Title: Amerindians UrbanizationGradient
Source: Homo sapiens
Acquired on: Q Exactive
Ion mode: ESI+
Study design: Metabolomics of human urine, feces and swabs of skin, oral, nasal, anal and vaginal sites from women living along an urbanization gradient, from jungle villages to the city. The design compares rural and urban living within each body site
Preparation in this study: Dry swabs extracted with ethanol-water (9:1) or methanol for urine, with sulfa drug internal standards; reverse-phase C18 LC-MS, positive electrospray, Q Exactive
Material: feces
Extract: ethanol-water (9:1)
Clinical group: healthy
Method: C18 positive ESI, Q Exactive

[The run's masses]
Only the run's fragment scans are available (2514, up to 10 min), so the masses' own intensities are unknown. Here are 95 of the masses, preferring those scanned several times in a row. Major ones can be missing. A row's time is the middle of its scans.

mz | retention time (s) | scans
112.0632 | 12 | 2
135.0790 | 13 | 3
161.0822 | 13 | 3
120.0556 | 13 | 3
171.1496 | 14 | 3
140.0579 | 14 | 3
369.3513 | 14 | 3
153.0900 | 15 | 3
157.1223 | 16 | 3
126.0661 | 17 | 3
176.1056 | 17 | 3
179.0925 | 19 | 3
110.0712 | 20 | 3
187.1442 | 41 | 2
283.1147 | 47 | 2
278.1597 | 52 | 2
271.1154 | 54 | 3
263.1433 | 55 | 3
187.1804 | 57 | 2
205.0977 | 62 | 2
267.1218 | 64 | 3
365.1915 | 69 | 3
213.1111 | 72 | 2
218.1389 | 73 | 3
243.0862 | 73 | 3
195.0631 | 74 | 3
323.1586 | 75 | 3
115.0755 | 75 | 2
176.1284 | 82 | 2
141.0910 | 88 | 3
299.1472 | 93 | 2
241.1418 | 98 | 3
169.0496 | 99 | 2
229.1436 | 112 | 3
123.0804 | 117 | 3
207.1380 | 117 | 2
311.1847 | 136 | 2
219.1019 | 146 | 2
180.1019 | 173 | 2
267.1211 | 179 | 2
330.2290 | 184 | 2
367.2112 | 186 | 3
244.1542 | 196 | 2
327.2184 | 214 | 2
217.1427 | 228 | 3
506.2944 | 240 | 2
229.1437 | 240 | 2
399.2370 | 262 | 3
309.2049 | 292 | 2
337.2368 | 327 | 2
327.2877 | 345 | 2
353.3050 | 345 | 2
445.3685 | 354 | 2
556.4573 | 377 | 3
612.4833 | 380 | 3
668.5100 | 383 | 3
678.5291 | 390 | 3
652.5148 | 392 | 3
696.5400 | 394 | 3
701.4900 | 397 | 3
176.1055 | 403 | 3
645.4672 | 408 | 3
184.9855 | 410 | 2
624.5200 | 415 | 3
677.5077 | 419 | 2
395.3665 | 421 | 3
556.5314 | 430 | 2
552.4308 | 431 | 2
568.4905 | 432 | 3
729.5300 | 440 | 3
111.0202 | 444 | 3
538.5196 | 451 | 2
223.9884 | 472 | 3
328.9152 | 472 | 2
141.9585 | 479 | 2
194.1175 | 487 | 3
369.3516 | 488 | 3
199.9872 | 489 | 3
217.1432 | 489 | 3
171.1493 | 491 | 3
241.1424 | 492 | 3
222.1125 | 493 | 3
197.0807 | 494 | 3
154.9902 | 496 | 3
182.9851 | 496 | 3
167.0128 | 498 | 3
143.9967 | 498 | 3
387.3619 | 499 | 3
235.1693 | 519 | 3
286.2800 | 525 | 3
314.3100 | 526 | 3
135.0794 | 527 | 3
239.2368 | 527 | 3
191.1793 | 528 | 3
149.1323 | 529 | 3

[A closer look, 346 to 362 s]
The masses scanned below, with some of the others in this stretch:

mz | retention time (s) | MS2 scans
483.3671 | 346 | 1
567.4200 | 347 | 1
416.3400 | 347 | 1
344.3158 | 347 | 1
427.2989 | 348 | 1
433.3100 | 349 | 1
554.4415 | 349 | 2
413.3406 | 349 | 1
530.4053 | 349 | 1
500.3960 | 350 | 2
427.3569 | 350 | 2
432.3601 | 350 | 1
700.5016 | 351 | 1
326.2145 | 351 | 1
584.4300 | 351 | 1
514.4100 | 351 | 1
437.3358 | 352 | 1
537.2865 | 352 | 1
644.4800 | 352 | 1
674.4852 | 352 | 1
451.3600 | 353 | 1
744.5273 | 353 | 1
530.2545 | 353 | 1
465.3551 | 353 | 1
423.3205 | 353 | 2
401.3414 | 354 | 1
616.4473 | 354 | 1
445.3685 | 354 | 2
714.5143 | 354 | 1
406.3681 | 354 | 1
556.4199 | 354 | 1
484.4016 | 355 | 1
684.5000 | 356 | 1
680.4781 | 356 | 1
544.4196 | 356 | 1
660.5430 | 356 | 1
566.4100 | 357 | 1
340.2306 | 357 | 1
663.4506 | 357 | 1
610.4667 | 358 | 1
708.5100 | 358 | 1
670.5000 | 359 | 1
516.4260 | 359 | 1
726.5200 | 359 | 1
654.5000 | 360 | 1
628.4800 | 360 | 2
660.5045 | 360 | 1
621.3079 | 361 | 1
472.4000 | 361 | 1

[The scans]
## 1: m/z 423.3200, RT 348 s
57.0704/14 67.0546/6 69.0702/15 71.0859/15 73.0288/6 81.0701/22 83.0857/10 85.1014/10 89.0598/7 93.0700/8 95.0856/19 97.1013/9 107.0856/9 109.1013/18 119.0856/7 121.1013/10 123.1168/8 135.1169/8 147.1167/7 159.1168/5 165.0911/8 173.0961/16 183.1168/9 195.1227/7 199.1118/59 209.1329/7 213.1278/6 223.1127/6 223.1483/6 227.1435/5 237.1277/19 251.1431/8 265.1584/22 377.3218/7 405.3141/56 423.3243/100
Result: By mass alone: 159.1168 C12H15+, 147.1167 C11H15+, 135.1169 C10H15+, 123.1168 C9H15+, 119.0856 C9H11+, 109.1013 C8H13+, 107.0856 C8H11+, 97.1013 C7H13+, 95.0856 C7H11+, 93.0700 C7H9+, 89.0598 C4H9O2+, 85.1014 C6H13+, 83.0857 C6H11+, 81.0701 C6H9+, 73.0288 C3H5O2+, 71.0859 C5H11+, 69.0702 C5H9+, 67.0546 C5H7+, 57.0704 C4H9+. No formula scored well. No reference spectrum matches.

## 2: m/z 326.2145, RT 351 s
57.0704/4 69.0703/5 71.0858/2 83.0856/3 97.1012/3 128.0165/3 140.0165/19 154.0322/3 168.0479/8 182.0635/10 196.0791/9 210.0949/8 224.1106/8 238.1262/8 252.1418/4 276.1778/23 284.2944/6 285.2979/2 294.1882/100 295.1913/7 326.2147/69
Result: Ion C18H32NO2S+, likely [M+H]+ of C18H31NO2S; structure open.
Annotated peaks:
  m/z 69.0703 C5H9+
  m/z 140.0165 C6H6NOS+
  m/z 168.0479 C8H10NOS+
  m/z 182.0635 C9H12NOS+
  m/z 196.0791 C10H14NOS+
  m/z 210.0949 C11H16NOS+
  m/z 224.1106 C12H18NOS+
  m/z 238.1262 C13H20NOS+ (C5H12O lost)
  m/z 276.1778 C17H26NS+
  m/z 294.1882 C17H28NOS+ (CH4O lost)
  m/z 326.2147 precursor

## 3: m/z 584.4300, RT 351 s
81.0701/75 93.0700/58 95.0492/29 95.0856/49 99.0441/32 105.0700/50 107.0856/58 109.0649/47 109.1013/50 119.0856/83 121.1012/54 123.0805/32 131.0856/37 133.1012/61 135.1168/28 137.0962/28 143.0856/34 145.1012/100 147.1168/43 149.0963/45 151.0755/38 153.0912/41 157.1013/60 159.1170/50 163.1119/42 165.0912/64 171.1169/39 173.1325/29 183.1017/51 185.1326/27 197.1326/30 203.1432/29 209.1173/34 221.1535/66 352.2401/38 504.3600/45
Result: Tentative formulas, best first: C36H58NO5+, score 0.78. Assuming C36H58NO5+: fragment formulas: 221.1535 C14H21O2+, 209.1173 C12H17O3+, 203.1432 C14H19O+, 197.1326 C15H17+, 185.1326 C14H17+, 183.1017 C10H15O3+, 173.1325 C13H17+, 171.1169 C13H15+, 165.0912 C10H13O2+, 163.1119 C11H15O+, 159.1170 C12H15+, 157.1013 C12H13+, 153.0912 C9H13O2+, 151.0755 C9H11O2+, 149.0963 C10H13O+, 147.1168 C11H15+, 145.1012 C11H13+, 143.0856 C11H11+, 137.0962 C9H13O+, 135.1168 C10H15+, 131.0856 C10H11+, 119.0856 C9H11+, 109.1013 C8H13+, 109.0649 C7H9O+, 107.0856 C8H11+, 105.0700 C8H9+, 99.0441 C5H7O2+, 95.0856 C7H11+, 95.0492 C6H7O+, 93.0700 C7H9+, 81.0701 C6H9+. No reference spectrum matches.

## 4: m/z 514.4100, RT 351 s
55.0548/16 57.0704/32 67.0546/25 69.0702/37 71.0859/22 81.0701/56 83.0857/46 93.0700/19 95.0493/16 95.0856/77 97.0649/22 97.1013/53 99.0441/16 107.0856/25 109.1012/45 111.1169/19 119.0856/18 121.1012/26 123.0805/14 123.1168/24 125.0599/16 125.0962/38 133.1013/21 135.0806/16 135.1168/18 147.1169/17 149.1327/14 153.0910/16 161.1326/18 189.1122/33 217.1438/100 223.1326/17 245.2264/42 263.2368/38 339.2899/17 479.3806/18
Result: The ion is C29H56NO6+.
Annotated peaks:
  m/z 55.0548 C4H7+
  m/z 57.0704 C4H9+
  m/z 67.0546 C5H7+
  m/z 69.0702 C5H9+
  m/z 71.0859 C5H11+
  m/z 81.0701 C6H9+
  m/z 83.0857 C6H11+
  m/z 93.0700 C7H9+
  m/z 95.0493 C6H7O+
  m/z 95.0856 C7H11+
  m/z 97.0649 C6H9O+
  m/z 97.1013 C7H13+
  m/z 99.0441 C5H7O2+
  m/z 107.0856 C8H11+
  m/z 109.1012 C8H13+
  m/z 111.1169 C8H15+
  m/z 119.0856 C9H11+
  m/z 123.1168 C9H15+
  m/z 125.0599 C7H9O2+
  m/z 135.0806 C9H11O+
  m/z 135.1168 C10H15+
  m/z 147.1169 C11H15+
  m/z 149.1327 C11H17+
  m/z 153.0910 C9H13O2+
  m/z 161.1326 C12H17+
  m/z 189.1122 C9H17O4+
  m/z 217.1438 C11H21O4+
  m/z 223.1326 C13H19O3+
  m/z 245.2264 C18H29+
  m/z 263.2368 C18H31O+
  m/z 339.2899 C21H39O3+

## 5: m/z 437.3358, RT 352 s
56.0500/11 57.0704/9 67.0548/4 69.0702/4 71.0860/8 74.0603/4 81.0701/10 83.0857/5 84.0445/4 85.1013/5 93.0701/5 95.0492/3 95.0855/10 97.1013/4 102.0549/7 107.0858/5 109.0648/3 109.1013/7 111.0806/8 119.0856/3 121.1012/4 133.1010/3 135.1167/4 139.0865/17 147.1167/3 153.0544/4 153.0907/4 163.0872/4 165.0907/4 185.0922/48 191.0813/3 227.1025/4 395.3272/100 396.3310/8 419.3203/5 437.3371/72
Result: By mass alone: 111.0806 C7H11O+, 109.1013 C8H13+, 102.0549 C4H8NO2+, 95.0855 C7H11+, 93.0701 C7H9+, 81.0701 C6H9+, 71.0860 C5H11+, 57.0704 C4H9+, 56.0500 C3H6N+. Tentative formulas, best first: C25H45N2O4+, score 0.23. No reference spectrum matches.

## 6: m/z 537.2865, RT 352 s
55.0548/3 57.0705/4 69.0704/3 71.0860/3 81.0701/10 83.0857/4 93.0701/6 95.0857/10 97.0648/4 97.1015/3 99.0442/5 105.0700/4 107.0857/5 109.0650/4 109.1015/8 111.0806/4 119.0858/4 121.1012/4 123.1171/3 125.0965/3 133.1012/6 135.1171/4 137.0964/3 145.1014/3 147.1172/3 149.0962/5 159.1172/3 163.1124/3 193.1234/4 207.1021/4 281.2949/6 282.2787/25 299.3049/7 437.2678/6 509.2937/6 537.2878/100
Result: Best ion formula, uncertain: C33H37N4O3+. A better scan would help confirm this.
Annotated peaks:
  m/z 55.0548 C4H7+
  m/z 57.0705 C4H9+
  m/z 69.0704 C5H9+
  m/z 71.0860 C5H11+
  m/z 81.0701 C6H9+
  m/z 83.0857 C6H11+
  m/z 93.0701 C7H9+
  m/z 95.0857 C7H11+
  m/z 97.0648 C6H9O+
  m/z 97.1015 C7H13+
  m/z 99.0442 C5H7O2+
  m/z 105.0700 C8H9+
  m/z 107.0857 C8H11+
  m/z 109.0650 C7H9O+
  m/z 109.1015 C8H13+
  m/z 111.0806 C7H11O+
  m/z 119.0858 C9H11+
  m/z 123.1171 C9H15+
  m/z 135.1171 C10H15+
  m/z 137.0964 C9H13O+
  m/z 145.1014 C11H13+
  m/z 147.1172 C11H15+
  m/z 149.0962 C10H13O+
  m/z 159.1172 C12H15+
  m/z 163.1124 C11H15O+
  m/z 193.1234 C12H17O2+
  m/z 207.1021 C12H15O3+
  m/z 509.2937 C32H37N4O2+ (CO lost)
  m/z 537.2878 precursor

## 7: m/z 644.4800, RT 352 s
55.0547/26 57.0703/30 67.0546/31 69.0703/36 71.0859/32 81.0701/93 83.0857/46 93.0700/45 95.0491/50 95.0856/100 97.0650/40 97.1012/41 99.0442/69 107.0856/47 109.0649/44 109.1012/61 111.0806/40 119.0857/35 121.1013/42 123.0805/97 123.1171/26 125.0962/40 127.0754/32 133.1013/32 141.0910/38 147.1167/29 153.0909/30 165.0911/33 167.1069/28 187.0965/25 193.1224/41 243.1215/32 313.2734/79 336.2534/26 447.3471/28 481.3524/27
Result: By mass alone: 147.1167 C11H15+, 141.0910 C8H13O2+, 127.0754 C7H11O2+, 123.1171 C9H15+, 119.0857 C9H11+, 111.0806 C7H11O+, 109.1012 C8H13+, 109.0649 C7H9O+, 107.0856 C8H11+, 99.0442 C5H7O2+, 97.1012 C7H13+, 97.0650 C6H9O+, 95.0856 C7H11+, 95.0491 C6H7O+, 93.0700 C7H9+, 83.0857 C6H11+, 81.0701 C6H9+, 71.0859 C5H11+, 69.0703 C5H9+, 67.0546 C5H7+, 57.0703 C4H9+, 55.0547 C4H7+. Tentative formulas, best first: C39H67NO4P+, score 0.20. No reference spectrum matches.

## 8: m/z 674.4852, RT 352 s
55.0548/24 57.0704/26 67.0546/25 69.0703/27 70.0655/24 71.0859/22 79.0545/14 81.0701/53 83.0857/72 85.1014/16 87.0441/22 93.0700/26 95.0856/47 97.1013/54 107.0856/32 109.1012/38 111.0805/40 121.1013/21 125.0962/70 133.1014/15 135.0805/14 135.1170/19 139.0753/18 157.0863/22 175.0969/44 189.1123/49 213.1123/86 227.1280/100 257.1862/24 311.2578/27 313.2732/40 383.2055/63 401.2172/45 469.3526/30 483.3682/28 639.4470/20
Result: The ion is C36H68NO10+. Class: Glycerolipids.
Annotated peaks:
  m/z 55.0548 C4H7+
  m/z 57.0704 C4H9+
  m/z 67.0546 C5H7+
  m/z 69.0703 C5H9+
  m/z 71.0859 C5H11+
  m/z 79.0545 C6H7+
  m/z 81.0701 C6H9+
  m/z 83.0857 C6H11+
  m/z 85.1014 C6H13+
  m/z 87.0441 C4H7O2+
  m/z 93.0700 C7H9+
  m/z 95.0856 C7H11+
  m/z 97.1013 C7H13+
  m/z 107.0856 C8H11+
  m/z 109.1012 C8H13+
  m/z 111.0805 C7H11O+
  m/z 135.0805 C9H11O+
  m/z 135.1170 C10H15+
  m/z 139.0753 C8H11O2+
  m/z 157.0863 C8H13O3+
  m/z 175.0969 C8H15O4+
  m/z 189.1123 C9H17O4+
  m/z 213.1123 C11H17O4+
  m/z 227.1280 C12H19O4+
  m/z 311.2578 C19H35O3+
  m/z 313.2732 C19H37O3+
  m/z 401.2172 C20H33O8+
  m/z 469.3526 C27H49O6+
  m/z 483.3682 C28H51O6+
  m/z 639.4470 C36H63O9+ (H2O + NH3 lost)

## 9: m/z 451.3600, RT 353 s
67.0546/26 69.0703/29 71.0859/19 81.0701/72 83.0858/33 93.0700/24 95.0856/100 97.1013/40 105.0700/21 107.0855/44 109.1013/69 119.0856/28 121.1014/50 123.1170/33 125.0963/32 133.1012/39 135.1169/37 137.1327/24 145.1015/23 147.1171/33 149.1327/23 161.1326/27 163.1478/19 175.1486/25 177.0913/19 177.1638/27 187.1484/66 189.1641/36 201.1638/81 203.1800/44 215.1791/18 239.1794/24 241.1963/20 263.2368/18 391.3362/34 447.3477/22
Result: [M+H-H2O]+ of C31H48O3, probably methyl betulonate, C=C(C)C1CCC2(C(=O)OC)CCC3(C)C(CCC4C5(C)CCC(=O)C(C)(C)C5CCC43C)C12. Class: Prenol lipids.
Possible structures for C31H48O3 [M+H-H2O]+ (probability):
  methyl betulonate, C=C(C)C1CCC2(C(=O)OC)CCC3(C)C(CCC4C5(C)CCC(=O)C(C)(C)C5CCC43C)C12 71%
  other 29%
Annotated peaks:
  m/z 67.0546 C5H7+
  m/z 69.0703 C5H9+
  m/z 71.0859 C5H11+
  m/z 81.0701 C6H9+
  m/z 83.0858 C6H11+
  m/z 93.0700 C7H9+
  m/z 95.0856 C7H11+
  m/z 97.1013 C7H13+
  m/z 105.0700 C8H9+
  m/z 107.0855 C8H11+
  m/z 109.1013 C8H13+
  m/z 119.0856 C9H11+
  m/z 123.1170 C9H15+
  m/z 135.1169 C10H15+
  m/z 137.1327 C10H17+
  m/z 145.1015 C11H13+
  m/z 147.1171 C11H15+
  m/z 149.1327 C11H17+
  m/z 161.1326 C12H17+
  m/z 163.1478 C12H19+
  m/z 175.1486 C13H19+
  m/z 177.0913 C11H13O2+
  m/z 177.1638 C13H21+
  m/z 187.1484 C14H19+
  m/z 189.1641 C14H21+
  m/z 201.1638 C15H21+
  m/z 203.1800 C15H23+
  m/z 215.1791 C16H23+
  m/z 239.1794 C18H23+
  m/z 241.1963 C18H25+
  m/z 263.2368 C18H31O+
  m/z 391.3362 C29H43+ (C2H4O2 lost)

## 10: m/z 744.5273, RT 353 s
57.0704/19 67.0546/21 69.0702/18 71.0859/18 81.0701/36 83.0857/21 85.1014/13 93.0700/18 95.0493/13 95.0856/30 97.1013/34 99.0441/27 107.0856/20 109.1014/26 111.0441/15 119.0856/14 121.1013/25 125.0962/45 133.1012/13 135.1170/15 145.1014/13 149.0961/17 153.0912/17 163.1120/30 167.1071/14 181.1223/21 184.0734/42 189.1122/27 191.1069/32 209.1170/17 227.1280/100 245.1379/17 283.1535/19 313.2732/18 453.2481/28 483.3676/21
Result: By mass alone: 163.1120 C11H15O+, 145.1014 C11H13+, 135.1170 C10H15+, 119.0856 C9H11+, 111.0441 C6H7O2+, 109.1014 C8H13+, 107.0856 C8H11+, 99.0441 C5H7O2+, 97.1013 C7H13+, 95.0856 C7H11+, 95.0493 C6H7O+, 93.0700 C7H9+, 85.1014 C6H13+, 83.0857 C6H11+, 81.0701 C6H9+, 71.0859 C5H11+, 69.0702 C5H9+, 67.0546 C5H7+, 57.0704 C4H9+. No formula scored well. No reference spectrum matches.

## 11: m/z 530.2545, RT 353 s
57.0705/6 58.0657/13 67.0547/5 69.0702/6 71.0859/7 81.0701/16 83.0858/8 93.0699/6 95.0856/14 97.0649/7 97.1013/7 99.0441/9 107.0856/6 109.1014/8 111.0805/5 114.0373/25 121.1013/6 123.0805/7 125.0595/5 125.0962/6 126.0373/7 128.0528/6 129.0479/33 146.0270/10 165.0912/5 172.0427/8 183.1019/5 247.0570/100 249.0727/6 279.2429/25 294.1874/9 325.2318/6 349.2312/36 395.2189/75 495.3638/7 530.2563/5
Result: By mass alone: 109.1014 C8H13+, 107.0856 C8H11+, 99.0441 C5H7O2+, 97.1013 C7H13+, 97.0649 C6H9O+, 95.0856 C7H11+, 93.0699 C7H9+, 83.0858 C6H11+, 81.0701 C6H9+, 71.0859 C5H11+, 69.0702 C5H9+, 58.0657 C3H8N+, 57.0705 C4H9+. No formula scored well. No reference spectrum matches.

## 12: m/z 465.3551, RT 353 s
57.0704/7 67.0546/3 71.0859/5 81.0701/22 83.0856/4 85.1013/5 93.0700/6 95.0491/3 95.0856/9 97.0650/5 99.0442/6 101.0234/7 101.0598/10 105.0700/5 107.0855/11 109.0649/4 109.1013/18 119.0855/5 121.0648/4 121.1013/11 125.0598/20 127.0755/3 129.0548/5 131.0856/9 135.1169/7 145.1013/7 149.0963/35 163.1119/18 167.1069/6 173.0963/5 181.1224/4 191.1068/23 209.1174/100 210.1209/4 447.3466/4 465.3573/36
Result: Best ion formula, uncertain: C28H49O5+. May be an in-source fragment.
Annotated peaks:
  m/z 57.0704 C4H9+
  m/z 71.0859 C5H11+
  m/z 81.0701 C6H9+
  m/z 83.0856 C6H11+
  m/z 85.1013 C6H13+
  m/z 93.0700 C7H9+
  m/z 95.0856 C7H11+
  m/z 97.0650 C6H9O+
  m/z 99.0442 C5H7O2+
  m/z 101.0234 C4H5O3+
  m/z 101.0598 C5H9O2+
  m/z 105.0700 C8H9+
  m/z 107.0855 C8H11+
  m/z 109.0649 C7H9O+
  m/z 109.1013 C8H13+
  m/z 119.0855 C9H11+
  m/z 121.0648 C8H9O+
  m/z 125.0598 C7H9O2+
  m/z 129.0548 C6H9O3+
  m/z 131.0856 C10H11+
  m/z 135.1169 C10H15+
  m/z 145.1013 C11H13+
  m/z 149.0963 C10H13O+
  m/z 163.1119 C11H15O+
  m/z 167.1069 C10H15O2+
  m/z 173.0963 C12H13O+
  m/z 181.1224 C11H17O2+
  m/z 191.1068 C12H15O2+
  m/z 209.1174 C12H17O3+
  m/z 465.3573 precursor

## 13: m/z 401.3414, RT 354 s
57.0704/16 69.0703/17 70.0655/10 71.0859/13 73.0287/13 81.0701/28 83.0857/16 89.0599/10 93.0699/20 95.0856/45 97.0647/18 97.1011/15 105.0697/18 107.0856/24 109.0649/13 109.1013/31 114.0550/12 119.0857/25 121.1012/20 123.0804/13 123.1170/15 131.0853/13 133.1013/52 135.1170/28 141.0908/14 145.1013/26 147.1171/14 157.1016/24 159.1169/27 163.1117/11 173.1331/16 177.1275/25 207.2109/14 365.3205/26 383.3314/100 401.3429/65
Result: Level 4: C27H45O2+.
Annotated peaks:
  m/z 57.0704 C4H9+
  m/z 69.0703 C5H9+
  m/z 71.0859 C5H11+
  m/z 73.0287 C3H5O2+
  m/z 81.0701 C6H9+
  m/z 83.0857 C6H11+
  m/z 93.0699 C7H9+
  m/z 95.0856 C7H11+
  m/z 97.0647 C6H9O+
  m/z 97.1011 C7H13+
  m/z 105.0697 C8H9+
  m/z 107.0856 C8H11+
  m/z 109.0649 C7H9O+
  m/z 109.1013 C8H13+
  m/z 119.0857 C9H11+
  m/z 123.1170 C9H15+
  m/z 131.0853 C10H11+
  m/z 135.1170 C10H15+
  m/z 141.0908 C8H13O2+
  m/z 145.1013 C11H13+
  m/z 147.1171 C11H15+
  m/z 157.1016 C12H13+
  m/z 159.1169 C12H15+
  m/z 163.1117 C11H15O+
  m/z 173.1331 C13H17+
  m/z 177.1275 C12H17O+
  m/z 207.2109 C15H27+
  m/z 365.3205 C27H41+ (2 H2O lost)
  m/z 383.3314 C27H43O+ (H2O lost)
  m/z 401.3429 precursor

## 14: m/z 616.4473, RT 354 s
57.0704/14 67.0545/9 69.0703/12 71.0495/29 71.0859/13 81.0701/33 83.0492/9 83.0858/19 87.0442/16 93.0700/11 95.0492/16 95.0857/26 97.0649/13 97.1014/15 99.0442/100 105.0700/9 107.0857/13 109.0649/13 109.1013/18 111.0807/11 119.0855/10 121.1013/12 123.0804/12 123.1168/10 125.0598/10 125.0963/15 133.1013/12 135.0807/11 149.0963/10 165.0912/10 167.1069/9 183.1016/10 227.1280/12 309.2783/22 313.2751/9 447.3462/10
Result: By mass alone: 149.0963 C10H13O+, 135.0807 C9H11O+, 125.0598 C7H9O2+, 123.1168 C9H15+, 119.0855 C9H11+, 111.0807 C7H11O+, 109.1013 C8H13+, 109.0649 C7H9O+, 107.0857 C8H11+, 105.0700 C8H9+, 99.0442 C5H7O2+, 97.1014 C7H13+, 97.0649 C6H9O+, 95.0857 C7H11+, 95.0492 C6H7O+, 93.0700 C7H9+, 87.0442 C4H7O2+, 83.0858 C6H11+, 83.0492 C5H7O+, 81.0701 C6H9+, 71.0859 C5H11+, 71.0495 C4H7O+, 69.0703 C5H9+, 67.0545 C5H7+, 57.0704 C4H9+. Tentative formulas, best first: C37H63NO4P+, score 0.09. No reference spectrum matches.

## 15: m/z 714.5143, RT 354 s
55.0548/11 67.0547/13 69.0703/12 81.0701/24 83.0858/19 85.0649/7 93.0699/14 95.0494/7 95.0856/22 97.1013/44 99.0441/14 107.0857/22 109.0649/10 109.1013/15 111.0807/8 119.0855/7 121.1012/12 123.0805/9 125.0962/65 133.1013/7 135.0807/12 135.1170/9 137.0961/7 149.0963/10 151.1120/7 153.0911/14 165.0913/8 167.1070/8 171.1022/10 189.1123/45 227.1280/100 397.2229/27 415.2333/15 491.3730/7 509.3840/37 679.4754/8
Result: Best ion formula, uncertain: C39H72NO10+.
Annotated peaks:
  m/z 55.0548 C4H7+
  m/z 67.0547 C5H7+
  m/z 69.0703 C5H9+
  m/z 81.0701 C6H9+
  m/z 83.0858 C6H11+
  m/z 85.0649 C5H9O+
  m/z 93.0699 C7H9+
  m/z 95.0494 C6H7O+
  m/z 95.0856 C7H11+
  m/z 97.1013 C7H13+
  m/z 99.0441 C5H7O2+
  m/z 107.0857 C8H11+
  m/z 109.0649 C7H9O+
  m/z 109.1013 C8H13+
  m/z 111.0807 C7H11O+
  m/z 119.0855 C9H11+
  m/z 135.0807 C9H11O+
  m/z 135.1170 C10H15+
  m/z 137.0961 C9H13O+
  m/z 149.0963 C10H13O+
  m/z 151.1120 C10H15O+
  m/z 153.0911 C9H13O2+
  m/z 165.0913 C10H13O2+
  m/z 167.1070 C10H15O2+
  m/z 171.1022 C9H15O3+
  m/z 189.1123 C9H17O4+
  m/z 227.1280 C12H19O4+
  m/z 397.2229 C21H33O7+
  m/z 415.2333 C21H35O8+
  m/z 491.3730 C30H51O5+
  m/z 509.3840 C30H53O6+
  m/z 679.4754 C39H67O9+ (H2O + NH3 lost)

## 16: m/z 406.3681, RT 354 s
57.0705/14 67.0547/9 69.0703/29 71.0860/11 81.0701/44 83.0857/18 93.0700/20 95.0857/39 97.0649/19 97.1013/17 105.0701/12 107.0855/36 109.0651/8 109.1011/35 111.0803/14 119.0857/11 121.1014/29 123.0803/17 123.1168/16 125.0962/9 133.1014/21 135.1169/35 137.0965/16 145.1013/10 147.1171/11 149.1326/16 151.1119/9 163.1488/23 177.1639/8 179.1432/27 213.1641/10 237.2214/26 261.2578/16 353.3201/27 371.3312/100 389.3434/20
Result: Ion C26H48NO2+, likely [M+NH4]+ of C26H44O2; structure open.
Annotated peaks:
  m/z 57.0705 C4H9+
  m/z 67.0547 C5H7+
  m/z 69.0703 C5H9+
  m/z 71.0860 C5H11+
  m/z 81.0701 C6H9+
  m/z 83.0857 C6H11+
  m/z 93.0700 C7H9+
  m/z 95.0857 C7H11+
  m/z 97.0649 C6H9O+
  m/z 97.1013 C7H13+
  m/z 105.0701 C8H9+
  m/z 107.0855 C8H11+
  m/z 109.0651 C7H9O+
  m/z 109.1011 C8H13+
  m/z 111.0803 C7H11O+
  m/z 119.0857 C9H11+
  m/z 123.1168 C9H15+
  m/z 135.1169 C10H15+
  m/z 137.0965 C9H13O+
  m/z 145.1013 C11H13+
  m/z 147.1171 C11H15+
  m/z 149.1326 C11H17+
  m/z 151.1119 C10H15O+
  m/z 163.1488 C12H19+
  m/z 177.1639 C13H21+
  m/z 179.1432 C12H19O+
  m/z 213.1641 C16H21+
  m/z 237.2214 C16H29O+
  m/z 261.2578 C19H33+
  m/z 353.3201 C26H41+ (2 H2O + NH3 lost)
  m/z 371.3312 C26H43O+ (H2O + NH3 lost)
  m/z 389.3434 C26H45O2+ (NH3 lost)

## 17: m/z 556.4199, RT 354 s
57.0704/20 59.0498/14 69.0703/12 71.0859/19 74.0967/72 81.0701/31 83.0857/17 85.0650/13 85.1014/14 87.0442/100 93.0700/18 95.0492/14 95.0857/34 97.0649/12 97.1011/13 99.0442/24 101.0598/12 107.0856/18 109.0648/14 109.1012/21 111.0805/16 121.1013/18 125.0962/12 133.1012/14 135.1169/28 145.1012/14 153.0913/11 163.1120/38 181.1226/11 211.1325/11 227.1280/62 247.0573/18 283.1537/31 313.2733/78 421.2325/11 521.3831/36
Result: The ion is C31H58NO7+. Class: Glycerolipids.
Annotated peaks:
  m/z 57.0704 C4H9+
  m/z 59.0498 C3H7O+
  m/z 69.0703 C5H9+
  m/z 71.0859 C5H11+
  m/z 81.0701 C6H9+
  m/z 83.0857 C6H11+
  m/z 85.0650 C5H9O+
  m/z 85.1014 C6H13+
  m/z 87.0442 C4H7O2+
  m/z 93.0700 C7H9+
  m/z 95.0492 C6H7O+
  m/z 95.0857 C7H11+
  m/z 97.0649 C6H9O+
  m/z 97.1011 C7H13+
  m/z 99.0442 C5H7O2+
  m/z 101.0598 C5H9O2+
  m/z 107.0856 C8H11+
  m/z 109.0648 C7H9O+
  m/z 109.1012 C8H13+
  m/z 111.0805 C7H11O+
  m/z 135.1169 C10H15+
  m/z 145.1012 C11H13+
  m/z 153.0913 C9H13O2+
  m/z 163.1120 C11H15O+
  m/z 181.1226 C11H17O2+
  m/z 211.1325 C12H19O3+
  m/z 227.1280 C12H19O4+
  m/z 283.1537 C15H23O5+
  m/z 313.2733 C19H37O3+
  m/z 521.3831 C31H53O6+ (H2O + NH3 lost)

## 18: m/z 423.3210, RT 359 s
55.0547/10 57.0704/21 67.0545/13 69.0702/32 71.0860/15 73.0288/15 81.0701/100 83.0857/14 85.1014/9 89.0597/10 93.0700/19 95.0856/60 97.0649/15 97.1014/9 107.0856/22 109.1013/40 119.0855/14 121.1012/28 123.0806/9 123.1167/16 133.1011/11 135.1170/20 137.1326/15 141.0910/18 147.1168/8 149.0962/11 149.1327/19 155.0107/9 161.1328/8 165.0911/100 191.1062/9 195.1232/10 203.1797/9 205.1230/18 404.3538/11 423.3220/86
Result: By mass alone: 161.1328 C12H17+, 149.1327 C11H17+, 149.0962 C10H13O+, 147.1168 C11H15+, 141.0910 C8H13O2+, 137.1326 C10H17+, 135.1170 C10H15+, 123.1167 C9H15+, 119.0855 C9H11+, 109.1013 C8H13+, 107.0856 C8H11+, 97.1014 C7H13+, 97.0649 C6H9O+, 95.0856 C7H11+, 93.0700 C7H9+, 89.0597 C4H9O2+, 85.1014 C6H13+, 83.0857 C6H11+, 81.0701 C6H9+, 73.0288 C3H5O2+, 71.0860 C5H11+, 69.0702 C5H9+, 67.0545 C5H7+, 57.0704 C4H9+, 55.0547 C4H7+. No formula scored well. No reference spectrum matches.

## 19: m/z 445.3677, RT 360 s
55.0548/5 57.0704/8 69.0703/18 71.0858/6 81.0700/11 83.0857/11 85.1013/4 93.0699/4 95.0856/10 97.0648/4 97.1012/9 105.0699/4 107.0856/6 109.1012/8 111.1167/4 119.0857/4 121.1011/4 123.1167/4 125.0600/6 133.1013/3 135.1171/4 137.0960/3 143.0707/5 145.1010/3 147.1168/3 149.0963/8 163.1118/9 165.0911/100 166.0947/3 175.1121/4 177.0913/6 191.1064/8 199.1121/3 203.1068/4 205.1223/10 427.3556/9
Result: The ion is C29H49O3+. Class: Prenol lipids.
Annotated peaks:
  m/z 55.0548 C4H7+
  m/z 57.0704 C4H9+
  m/z 69.0703 C5H9+
  m/z 71.0858 C5H11+
  m/z 81.0700 C6H9+
  m/z 83.0857 C6H11+
  m/z 85.1013 C6H13+
  m/z 95.0856 C7H11+
  m/z 97.0648 C6H9O+
  m/z 97.1012 C7H13+
  m/z 107.0856 C8H11+
  m/z 109.1012 C8H13+
  m/z 111.1167 C8H15+
  m/z 123.1167 C9H15+
  m/z 125.0600 C7H9O2+
  m/z 143.0707 C7H11O3+
  m/z 149.0963 C10H13O+
  m/z 163.1118 C11H15O+
  m/z 165.0911 C10H13O2+
  m/z 177.0913 C11H13O2+
  m/z 191.1064 C12H15O2+
  m/z 205.1223 C13H17O2+
  m/z 427.3556 C29H47O2+ (H2O lost)

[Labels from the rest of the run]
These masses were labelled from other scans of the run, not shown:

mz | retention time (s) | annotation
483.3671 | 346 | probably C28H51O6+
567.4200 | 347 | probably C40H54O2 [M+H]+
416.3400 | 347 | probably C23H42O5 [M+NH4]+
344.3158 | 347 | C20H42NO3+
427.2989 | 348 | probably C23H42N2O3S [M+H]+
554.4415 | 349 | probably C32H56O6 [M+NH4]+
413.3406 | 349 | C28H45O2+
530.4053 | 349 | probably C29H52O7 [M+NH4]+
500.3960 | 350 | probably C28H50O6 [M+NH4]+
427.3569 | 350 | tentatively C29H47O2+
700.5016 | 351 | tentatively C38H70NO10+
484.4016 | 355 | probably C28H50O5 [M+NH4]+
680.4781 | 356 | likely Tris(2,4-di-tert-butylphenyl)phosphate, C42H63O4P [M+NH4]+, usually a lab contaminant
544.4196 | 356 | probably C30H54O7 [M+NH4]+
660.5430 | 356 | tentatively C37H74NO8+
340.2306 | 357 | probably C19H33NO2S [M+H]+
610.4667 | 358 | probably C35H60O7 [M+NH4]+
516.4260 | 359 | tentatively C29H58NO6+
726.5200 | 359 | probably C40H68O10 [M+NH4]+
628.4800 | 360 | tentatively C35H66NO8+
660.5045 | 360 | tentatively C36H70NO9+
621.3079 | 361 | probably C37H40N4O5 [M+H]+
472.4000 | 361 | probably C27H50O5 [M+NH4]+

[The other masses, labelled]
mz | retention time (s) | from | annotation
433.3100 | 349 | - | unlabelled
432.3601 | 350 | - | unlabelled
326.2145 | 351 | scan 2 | probably C18H31NO2S [M+H]+
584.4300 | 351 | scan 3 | unlabelled
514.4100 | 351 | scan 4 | C29H56NO6+
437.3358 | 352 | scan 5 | unlabelled
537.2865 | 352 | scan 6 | tentatively C33H37N4O3+
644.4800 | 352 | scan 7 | unlabelled
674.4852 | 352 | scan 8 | C36H68NO10+
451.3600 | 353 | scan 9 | likely methyl betulonate, C31H48O3 [M+H-H2O]+
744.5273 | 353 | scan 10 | unlabelled
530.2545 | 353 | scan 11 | unlabelled
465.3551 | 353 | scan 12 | tentatively C28H49O5+
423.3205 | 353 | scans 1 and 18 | unlabelled
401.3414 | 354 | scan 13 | C27H45O2+
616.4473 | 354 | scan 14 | unlabelled
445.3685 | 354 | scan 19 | C29H49O3+
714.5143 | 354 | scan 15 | tentatively C39H72NO10+
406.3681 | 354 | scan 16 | probably C26H44O2 [M+NH4]+
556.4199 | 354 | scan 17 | C31H58NO7+
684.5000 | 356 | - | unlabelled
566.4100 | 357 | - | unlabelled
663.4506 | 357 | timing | probably [M+H]+ of the molecule that gives 680.4781 (likely Tris(2,4-di-tert-butylphenyl)phosphate), usually a lab contaminant
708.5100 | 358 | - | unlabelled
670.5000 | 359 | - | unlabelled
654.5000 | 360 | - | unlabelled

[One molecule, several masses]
- At 356 s, 2 masses probably come from one molecule, likely Tris(2,4-di-tert-butylphenyl)phosphate (C42H63O4P), usually a lab contaminant: 680.4781 [M+NH4]+ and 663.4506 [M+H]+.